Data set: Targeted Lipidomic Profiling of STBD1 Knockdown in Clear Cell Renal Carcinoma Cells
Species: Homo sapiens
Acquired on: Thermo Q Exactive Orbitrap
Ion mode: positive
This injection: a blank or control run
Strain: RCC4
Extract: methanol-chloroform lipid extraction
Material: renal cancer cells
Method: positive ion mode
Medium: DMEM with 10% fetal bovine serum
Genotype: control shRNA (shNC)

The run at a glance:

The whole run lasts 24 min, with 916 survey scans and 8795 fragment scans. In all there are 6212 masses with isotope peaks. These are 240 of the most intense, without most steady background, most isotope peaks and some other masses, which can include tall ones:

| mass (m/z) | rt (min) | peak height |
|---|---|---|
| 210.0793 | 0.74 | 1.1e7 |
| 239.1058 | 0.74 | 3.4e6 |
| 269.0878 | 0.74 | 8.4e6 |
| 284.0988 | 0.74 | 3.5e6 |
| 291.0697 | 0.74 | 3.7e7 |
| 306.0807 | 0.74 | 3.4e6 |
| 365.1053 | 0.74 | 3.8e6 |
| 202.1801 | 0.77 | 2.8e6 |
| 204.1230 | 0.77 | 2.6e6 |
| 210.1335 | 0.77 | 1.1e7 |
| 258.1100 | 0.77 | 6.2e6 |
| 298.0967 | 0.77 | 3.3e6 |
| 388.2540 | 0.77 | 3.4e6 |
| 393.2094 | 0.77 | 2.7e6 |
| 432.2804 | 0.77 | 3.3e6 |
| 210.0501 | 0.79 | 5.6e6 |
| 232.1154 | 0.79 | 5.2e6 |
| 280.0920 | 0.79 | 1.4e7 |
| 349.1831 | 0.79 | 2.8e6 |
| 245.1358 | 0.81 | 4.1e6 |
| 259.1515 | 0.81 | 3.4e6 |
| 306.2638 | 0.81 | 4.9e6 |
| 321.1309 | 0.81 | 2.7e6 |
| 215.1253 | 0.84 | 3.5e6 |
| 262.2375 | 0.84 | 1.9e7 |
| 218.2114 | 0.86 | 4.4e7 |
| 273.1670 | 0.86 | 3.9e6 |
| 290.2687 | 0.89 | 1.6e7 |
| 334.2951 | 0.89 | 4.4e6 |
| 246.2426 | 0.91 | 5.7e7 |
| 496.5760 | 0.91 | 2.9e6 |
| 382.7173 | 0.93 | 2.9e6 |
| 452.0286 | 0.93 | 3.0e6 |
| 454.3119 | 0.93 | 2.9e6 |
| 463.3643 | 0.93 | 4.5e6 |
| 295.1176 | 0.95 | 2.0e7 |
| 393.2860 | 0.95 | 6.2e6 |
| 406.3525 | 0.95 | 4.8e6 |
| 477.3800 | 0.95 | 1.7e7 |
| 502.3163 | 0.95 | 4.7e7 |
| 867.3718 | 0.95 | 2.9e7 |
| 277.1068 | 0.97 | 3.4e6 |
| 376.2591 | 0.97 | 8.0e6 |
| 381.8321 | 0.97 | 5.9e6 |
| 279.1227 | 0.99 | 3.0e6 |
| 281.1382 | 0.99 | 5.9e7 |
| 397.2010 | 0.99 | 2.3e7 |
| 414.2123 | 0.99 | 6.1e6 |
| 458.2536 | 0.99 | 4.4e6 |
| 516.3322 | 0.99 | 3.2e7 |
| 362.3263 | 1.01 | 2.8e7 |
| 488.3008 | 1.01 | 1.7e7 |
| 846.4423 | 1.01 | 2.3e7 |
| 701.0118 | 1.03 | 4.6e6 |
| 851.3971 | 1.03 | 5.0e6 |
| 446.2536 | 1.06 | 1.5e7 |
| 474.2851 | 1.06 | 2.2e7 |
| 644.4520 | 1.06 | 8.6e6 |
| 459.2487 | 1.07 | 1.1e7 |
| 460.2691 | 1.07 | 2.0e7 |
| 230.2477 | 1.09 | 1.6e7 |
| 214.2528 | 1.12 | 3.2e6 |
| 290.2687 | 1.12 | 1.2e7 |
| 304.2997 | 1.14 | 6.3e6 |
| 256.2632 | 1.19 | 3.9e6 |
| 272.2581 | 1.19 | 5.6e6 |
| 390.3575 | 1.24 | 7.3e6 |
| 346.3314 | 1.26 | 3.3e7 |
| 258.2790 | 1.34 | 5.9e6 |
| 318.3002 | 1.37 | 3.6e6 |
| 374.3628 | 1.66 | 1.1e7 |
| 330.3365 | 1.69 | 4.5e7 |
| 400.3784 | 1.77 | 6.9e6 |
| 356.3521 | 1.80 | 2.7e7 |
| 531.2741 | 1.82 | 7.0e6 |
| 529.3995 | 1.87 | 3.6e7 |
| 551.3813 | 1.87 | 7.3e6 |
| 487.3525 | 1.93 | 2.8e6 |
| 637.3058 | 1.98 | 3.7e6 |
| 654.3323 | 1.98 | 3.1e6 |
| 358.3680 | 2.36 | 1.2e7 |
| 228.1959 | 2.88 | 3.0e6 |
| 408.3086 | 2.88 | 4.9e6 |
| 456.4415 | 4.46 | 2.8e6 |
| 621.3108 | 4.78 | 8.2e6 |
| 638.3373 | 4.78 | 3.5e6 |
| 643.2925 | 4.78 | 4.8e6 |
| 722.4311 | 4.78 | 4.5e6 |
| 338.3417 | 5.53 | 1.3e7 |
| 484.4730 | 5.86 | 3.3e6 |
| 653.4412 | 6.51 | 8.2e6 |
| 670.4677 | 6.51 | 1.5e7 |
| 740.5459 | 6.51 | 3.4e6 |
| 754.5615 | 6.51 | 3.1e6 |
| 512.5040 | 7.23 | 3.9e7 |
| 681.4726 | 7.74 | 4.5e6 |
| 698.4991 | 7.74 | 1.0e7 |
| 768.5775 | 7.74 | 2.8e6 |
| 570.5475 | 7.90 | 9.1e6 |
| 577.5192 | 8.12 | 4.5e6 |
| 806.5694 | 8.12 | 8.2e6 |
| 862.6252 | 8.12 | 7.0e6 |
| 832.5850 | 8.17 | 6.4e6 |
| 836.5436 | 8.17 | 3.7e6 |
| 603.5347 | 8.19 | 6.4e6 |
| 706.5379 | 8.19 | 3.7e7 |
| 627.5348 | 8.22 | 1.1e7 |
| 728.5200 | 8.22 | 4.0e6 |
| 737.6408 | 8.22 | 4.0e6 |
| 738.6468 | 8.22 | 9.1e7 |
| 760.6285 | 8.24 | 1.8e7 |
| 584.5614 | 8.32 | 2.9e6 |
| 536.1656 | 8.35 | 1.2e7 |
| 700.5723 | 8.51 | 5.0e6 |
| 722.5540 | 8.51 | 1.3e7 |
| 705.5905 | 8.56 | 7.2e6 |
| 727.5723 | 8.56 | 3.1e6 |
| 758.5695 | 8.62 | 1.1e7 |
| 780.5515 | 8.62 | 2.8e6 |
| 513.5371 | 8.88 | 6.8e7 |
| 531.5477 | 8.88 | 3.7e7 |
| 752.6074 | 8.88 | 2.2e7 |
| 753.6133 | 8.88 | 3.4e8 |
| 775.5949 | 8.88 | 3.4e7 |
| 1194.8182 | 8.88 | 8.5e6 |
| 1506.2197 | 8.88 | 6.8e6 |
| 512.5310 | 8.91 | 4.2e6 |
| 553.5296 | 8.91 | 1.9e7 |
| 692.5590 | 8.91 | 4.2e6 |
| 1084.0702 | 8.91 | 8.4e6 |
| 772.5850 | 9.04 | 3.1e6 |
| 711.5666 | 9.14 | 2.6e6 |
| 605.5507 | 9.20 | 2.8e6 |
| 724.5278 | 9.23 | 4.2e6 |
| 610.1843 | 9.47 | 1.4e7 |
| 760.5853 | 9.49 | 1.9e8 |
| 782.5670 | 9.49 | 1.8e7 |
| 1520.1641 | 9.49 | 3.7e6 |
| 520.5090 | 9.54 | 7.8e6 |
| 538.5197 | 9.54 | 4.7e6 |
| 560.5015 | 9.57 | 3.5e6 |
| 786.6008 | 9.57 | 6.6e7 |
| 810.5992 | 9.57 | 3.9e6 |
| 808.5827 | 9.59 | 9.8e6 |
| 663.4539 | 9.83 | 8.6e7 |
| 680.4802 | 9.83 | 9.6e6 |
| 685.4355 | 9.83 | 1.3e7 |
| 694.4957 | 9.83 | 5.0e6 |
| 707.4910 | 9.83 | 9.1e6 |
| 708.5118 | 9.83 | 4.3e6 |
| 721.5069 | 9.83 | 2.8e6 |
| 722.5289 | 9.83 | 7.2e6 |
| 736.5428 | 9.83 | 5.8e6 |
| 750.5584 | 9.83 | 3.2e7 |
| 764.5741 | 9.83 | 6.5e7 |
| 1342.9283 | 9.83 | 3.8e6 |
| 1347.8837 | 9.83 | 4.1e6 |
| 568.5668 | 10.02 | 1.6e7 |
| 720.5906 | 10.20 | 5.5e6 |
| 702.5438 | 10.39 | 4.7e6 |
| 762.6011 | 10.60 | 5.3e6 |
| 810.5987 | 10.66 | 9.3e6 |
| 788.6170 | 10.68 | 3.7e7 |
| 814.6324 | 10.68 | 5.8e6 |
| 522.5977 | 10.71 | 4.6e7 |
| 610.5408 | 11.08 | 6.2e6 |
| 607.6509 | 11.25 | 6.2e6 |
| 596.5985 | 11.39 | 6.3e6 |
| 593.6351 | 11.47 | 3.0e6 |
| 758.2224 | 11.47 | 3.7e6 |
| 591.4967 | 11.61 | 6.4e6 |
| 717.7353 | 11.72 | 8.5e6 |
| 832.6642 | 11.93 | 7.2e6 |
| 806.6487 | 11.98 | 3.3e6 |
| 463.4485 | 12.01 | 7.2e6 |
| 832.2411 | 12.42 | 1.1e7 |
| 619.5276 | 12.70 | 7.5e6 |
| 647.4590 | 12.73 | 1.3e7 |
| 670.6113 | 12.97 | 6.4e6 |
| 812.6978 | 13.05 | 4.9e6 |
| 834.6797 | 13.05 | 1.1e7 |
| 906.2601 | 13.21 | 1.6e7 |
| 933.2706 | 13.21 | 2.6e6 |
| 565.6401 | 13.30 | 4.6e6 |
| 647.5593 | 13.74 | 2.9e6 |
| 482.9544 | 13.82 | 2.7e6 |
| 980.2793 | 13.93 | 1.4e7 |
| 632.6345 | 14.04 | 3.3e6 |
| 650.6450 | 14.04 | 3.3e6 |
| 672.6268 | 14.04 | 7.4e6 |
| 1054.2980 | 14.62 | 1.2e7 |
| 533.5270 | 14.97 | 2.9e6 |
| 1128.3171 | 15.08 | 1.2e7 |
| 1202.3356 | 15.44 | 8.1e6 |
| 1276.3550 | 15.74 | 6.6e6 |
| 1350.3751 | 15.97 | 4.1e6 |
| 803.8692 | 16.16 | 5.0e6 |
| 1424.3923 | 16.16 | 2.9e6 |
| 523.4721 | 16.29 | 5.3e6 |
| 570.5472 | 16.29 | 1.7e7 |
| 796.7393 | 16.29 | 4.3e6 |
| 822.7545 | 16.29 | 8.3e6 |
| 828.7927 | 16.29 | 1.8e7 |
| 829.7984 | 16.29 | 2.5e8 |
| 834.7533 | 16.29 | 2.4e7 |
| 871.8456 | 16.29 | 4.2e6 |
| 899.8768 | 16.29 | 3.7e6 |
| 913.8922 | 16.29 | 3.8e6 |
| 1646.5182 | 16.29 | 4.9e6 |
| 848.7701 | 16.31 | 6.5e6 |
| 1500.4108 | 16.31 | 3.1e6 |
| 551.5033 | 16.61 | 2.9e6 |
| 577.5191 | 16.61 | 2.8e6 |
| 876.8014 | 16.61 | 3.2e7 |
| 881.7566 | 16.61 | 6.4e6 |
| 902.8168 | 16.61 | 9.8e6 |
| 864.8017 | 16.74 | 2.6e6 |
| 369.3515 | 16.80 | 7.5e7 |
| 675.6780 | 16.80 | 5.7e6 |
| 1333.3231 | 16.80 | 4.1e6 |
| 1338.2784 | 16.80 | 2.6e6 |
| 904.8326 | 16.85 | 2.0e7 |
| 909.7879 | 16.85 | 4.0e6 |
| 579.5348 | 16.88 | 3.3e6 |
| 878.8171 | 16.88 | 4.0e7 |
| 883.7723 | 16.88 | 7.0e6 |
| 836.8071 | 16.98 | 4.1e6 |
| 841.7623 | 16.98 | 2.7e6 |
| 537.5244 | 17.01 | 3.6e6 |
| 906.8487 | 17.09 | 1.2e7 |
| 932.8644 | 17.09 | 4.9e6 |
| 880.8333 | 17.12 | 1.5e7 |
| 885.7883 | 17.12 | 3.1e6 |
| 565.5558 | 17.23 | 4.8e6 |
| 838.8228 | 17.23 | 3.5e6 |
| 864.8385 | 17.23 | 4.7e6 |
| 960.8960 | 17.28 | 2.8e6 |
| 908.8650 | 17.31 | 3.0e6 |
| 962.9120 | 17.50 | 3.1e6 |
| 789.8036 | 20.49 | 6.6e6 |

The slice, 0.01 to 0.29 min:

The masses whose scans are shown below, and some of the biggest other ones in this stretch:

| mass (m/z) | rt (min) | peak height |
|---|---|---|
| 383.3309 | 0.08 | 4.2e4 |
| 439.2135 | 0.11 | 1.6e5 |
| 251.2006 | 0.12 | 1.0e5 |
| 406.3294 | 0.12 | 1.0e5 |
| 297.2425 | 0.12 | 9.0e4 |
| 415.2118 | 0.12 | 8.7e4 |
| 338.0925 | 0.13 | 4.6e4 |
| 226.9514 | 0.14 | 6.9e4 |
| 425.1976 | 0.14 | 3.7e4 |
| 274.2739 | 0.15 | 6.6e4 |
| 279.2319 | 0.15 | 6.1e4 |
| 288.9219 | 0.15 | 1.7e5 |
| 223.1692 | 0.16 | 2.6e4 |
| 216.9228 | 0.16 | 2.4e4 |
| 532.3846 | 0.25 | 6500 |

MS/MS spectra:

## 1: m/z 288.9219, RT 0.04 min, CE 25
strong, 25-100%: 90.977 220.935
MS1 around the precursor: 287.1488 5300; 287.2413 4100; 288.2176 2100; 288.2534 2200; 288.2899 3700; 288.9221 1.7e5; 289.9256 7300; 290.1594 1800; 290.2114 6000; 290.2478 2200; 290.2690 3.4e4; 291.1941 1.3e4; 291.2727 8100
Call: Likely inorganic or metal-containing ion.

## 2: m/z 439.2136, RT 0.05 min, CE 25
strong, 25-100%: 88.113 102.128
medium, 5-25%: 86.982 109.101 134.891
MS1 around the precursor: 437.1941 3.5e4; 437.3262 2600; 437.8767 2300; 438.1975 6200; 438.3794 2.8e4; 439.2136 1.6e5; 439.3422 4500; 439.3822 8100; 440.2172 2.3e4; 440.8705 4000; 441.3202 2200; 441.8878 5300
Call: Small ions: 102.128 C6H16N+, 88.113 C5H14N+.

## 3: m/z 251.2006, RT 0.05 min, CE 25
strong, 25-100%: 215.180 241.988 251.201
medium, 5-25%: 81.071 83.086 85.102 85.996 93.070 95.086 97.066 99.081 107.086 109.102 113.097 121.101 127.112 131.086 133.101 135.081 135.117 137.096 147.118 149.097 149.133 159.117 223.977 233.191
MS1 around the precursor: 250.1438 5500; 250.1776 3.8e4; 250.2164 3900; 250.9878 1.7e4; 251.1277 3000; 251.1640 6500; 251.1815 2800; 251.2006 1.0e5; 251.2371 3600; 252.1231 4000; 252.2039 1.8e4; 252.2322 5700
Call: Mass differences fit H2O to 233.191, 2 H2O to 215.180. Fragment formulas: 233.191 C16H25O+, 215.180 C16H23+, 135.081 C9H11O+, 95.086 C7H11+. Composition C16H27O2+; not identified further.

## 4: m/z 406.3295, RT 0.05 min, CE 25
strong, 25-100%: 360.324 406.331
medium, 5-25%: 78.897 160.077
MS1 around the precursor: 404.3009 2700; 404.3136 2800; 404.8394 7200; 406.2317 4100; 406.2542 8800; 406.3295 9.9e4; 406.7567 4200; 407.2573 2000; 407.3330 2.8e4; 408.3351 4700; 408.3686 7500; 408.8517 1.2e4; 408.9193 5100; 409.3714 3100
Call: Ion formula probably C23H45NNaO3+.

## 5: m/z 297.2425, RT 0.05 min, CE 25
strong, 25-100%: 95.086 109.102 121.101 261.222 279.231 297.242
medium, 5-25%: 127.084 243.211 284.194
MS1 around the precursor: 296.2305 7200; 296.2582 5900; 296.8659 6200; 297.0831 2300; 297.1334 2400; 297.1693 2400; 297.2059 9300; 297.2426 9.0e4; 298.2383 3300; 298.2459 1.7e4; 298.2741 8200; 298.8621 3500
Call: Mass differences fit 2 H2O to 261.222, 3 H2O to 243.211. Composition C18H33O3+; not identified further. A better scan would help confirm this.

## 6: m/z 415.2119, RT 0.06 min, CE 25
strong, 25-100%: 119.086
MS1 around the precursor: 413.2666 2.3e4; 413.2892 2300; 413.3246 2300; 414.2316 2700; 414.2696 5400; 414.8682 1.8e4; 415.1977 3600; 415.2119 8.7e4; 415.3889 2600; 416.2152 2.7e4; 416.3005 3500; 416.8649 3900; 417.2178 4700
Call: Ion formula probably C24H31O6+.

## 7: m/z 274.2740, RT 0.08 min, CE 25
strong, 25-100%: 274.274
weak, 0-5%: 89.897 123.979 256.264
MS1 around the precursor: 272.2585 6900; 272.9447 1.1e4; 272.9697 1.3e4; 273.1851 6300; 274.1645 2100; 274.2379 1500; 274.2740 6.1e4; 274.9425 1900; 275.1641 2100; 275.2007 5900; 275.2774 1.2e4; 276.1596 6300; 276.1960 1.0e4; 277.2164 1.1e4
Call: Mass differences fit H2O to 256.264. Ion formula probably C16H36NO2+.

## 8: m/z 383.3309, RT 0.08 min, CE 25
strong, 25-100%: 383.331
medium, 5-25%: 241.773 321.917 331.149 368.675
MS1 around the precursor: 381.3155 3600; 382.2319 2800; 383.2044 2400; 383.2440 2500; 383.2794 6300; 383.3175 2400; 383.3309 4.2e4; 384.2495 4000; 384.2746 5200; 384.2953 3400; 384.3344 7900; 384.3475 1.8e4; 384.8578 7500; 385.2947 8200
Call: Ion formula probably C27H43O+. A better scan would help confirm this.

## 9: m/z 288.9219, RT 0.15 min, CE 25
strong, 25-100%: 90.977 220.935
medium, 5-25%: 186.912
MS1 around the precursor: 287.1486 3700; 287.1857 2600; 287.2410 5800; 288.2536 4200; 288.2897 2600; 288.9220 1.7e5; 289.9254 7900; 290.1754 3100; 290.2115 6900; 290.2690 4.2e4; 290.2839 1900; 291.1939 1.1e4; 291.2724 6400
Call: Likely inorganic or metal-containing ion.

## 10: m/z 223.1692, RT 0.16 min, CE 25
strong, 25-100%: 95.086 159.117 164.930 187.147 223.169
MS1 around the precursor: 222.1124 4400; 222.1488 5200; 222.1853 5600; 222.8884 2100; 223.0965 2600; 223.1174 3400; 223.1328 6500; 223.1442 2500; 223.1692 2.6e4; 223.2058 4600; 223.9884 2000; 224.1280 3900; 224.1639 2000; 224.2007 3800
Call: Composition C14H23O2+; not identified further. A better scan would help confirm this.

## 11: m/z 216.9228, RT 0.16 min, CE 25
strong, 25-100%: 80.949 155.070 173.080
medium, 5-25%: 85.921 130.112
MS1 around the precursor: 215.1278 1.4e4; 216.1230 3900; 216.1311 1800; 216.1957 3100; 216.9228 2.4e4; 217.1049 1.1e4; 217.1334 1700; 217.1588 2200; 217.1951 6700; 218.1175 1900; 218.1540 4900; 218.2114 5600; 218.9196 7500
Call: Likely salt cluster ion: C2H2O4ClNa4+. A better scan would help confirm this.

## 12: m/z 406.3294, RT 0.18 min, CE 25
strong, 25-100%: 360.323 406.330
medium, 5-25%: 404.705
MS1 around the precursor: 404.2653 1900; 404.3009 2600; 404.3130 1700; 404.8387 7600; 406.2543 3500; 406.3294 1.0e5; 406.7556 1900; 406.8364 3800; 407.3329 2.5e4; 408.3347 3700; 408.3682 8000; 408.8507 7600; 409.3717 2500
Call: Ion formula probably C23H45NNaO3+. A better scan would help confirm this.

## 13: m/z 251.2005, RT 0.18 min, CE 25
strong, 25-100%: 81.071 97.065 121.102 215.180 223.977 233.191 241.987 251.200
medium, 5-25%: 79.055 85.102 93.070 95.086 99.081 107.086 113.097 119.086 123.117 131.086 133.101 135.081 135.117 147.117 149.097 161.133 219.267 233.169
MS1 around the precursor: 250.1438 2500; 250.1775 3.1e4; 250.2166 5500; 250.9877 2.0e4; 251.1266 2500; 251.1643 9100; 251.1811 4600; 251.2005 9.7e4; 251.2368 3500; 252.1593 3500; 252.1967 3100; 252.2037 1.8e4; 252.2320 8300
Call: Mass differences fit H2O to 233.191, 2 H2O to 215.180. Small ions: 133.101 C10H13+, 121.102 C9H13+, 97.065 C6H9O+, 85.102 C6H13+, 81.071 C6H9+.

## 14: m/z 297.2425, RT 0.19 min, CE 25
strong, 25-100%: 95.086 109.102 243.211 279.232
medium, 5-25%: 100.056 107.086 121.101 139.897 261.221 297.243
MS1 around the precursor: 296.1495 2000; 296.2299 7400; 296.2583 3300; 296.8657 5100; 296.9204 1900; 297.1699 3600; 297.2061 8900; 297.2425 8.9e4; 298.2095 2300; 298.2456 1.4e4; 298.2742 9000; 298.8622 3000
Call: Mass differences fit H2O to 279.232, 3 H2O to 243.211. Peaks explained: 121.101 C9H13+, 109.102 C8H13+, 107.086 C8H11+, 95.086 C7H11+. Composition C18H33O3+; not identified further.

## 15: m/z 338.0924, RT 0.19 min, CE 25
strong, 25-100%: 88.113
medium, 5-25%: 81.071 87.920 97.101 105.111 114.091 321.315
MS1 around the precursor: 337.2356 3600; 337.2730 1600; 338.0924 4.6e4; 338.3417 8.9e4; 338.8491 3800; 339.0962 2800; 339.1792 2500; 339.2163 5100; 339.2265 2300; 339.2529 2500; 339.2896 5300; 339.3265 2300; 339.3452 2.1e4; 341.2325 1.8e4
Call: Small ions: 97.101 C7H13+, 88.113 C5H14N+, 81.071 C6H9+. The spectrum may be mixed.

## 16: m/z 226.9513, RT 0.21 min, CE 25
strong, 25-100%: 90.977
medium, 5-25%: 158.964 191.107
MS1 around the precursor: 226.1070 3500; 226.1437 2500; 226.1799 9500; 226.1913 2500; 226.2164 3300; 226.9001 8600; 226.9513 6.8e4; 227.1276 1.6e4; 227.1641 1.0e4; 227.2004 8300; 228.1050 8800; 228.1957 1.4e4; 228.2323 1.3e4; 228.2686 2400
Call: Likely salt cluster ion.

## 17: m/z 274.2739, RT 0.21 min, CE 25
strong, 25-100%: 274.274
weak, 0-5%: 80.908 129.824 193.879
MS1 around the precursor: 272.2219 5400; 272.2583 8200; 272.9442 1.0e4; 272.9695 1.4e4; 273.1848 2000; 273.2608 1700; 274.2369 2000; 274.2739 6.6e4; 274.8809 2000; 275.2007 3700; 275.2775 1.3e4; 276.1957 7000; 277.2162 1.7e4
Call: Ion formula probably C16H36NO2+.

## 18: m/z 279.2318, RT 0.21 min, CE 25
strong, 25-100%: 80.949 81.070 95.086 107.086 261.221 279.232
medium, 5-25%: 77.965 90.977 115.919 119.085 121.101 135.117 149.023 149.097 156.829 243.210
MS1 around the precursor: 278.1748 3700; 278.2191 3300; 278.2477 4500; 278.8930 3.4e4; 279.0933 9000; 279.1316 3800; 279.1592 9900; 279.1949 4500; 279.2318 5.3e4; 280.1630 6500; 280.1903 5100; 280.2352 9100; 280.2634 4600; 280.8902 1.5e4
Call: Small ions: 149.097 C10H13O+, 121.101 C9H13+, 107.086 C8H11+, 95.086 C7H11+, 81.070 C6H9+. The spectrum may be mixed.

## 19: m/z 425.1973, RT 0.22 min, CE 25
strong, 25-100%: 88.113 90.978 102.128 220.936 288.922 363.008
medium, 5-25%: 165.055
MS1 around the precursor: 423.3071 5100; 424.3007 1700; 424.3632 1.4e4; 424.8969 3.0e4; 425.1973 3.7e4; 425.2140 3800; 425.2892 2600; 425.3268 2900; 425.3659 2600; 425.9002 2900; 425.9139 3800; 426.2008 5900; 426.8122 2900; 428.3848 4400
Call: Small ions: 102.128 C6H16N+, 88.113 C5H14N+. The spectrum may be mixed.

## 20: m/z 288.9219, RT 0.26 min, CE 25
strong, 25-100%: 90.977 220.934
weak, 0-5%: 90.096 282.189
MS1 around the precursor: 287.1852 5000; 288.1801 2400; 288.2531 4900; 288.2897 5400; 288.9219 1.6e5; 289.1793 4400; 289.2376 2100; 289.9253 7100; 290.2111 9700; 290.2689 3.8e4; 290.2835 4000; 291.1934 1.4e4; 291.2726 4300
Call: Likely inorganic or metal-containing ion.

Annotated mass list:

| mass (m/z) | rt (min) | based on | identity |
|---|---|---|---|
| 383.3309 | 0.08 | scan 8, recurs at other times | tentatively C27H43O+ (perhaps background, or a peak's tail) |
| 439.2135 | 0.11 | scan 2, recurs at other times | not assigned (perhaps background, or a peak's tail) |
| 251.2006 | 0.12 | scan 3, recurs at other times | C16H27O2+ (perhaps background, or a peak's tail) |
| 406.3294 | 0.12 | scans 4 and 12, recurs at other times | tentatively C23H45NNaO3+ (perhaps background, or a peak's tail) |
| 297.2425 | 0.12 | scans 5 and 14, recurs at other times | probably C18H33O3+ (perhaps background, or a peak's tail) |
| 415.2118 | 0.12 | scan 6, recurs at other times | tentatively C24H31O6+ (perhaps background, or a peak's tail) |
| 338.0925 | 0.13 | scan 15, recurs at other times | not assigned (perhaps background, or a peak's tail) |
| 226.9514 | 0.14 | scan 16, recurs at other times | probably a salt cluster ion (perhaps background, or a peak's tail) |
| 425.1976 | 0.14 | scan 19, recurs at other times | not assigned (perhaps background, or a peak's tail) |
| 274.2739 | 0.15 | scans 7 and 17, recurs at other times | tentatively C16H36NO2+ (perhaps background, or a peak's tail) |
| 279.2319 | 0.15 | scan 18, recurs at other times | not assigned (perhaps background, or a peak's tail) |
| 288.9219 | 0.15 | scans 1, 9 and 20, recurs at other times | probably an inorganic or metal-containing ion (perhaps background, or a peak's tail) |
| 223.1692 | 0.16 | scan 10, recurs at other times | probably C14H23O2+ (perhaps background, or a peak's tail) |
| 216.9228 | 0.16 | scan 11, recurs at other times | probably a salt cluster ion (perhaps background, or a peak's tail) |
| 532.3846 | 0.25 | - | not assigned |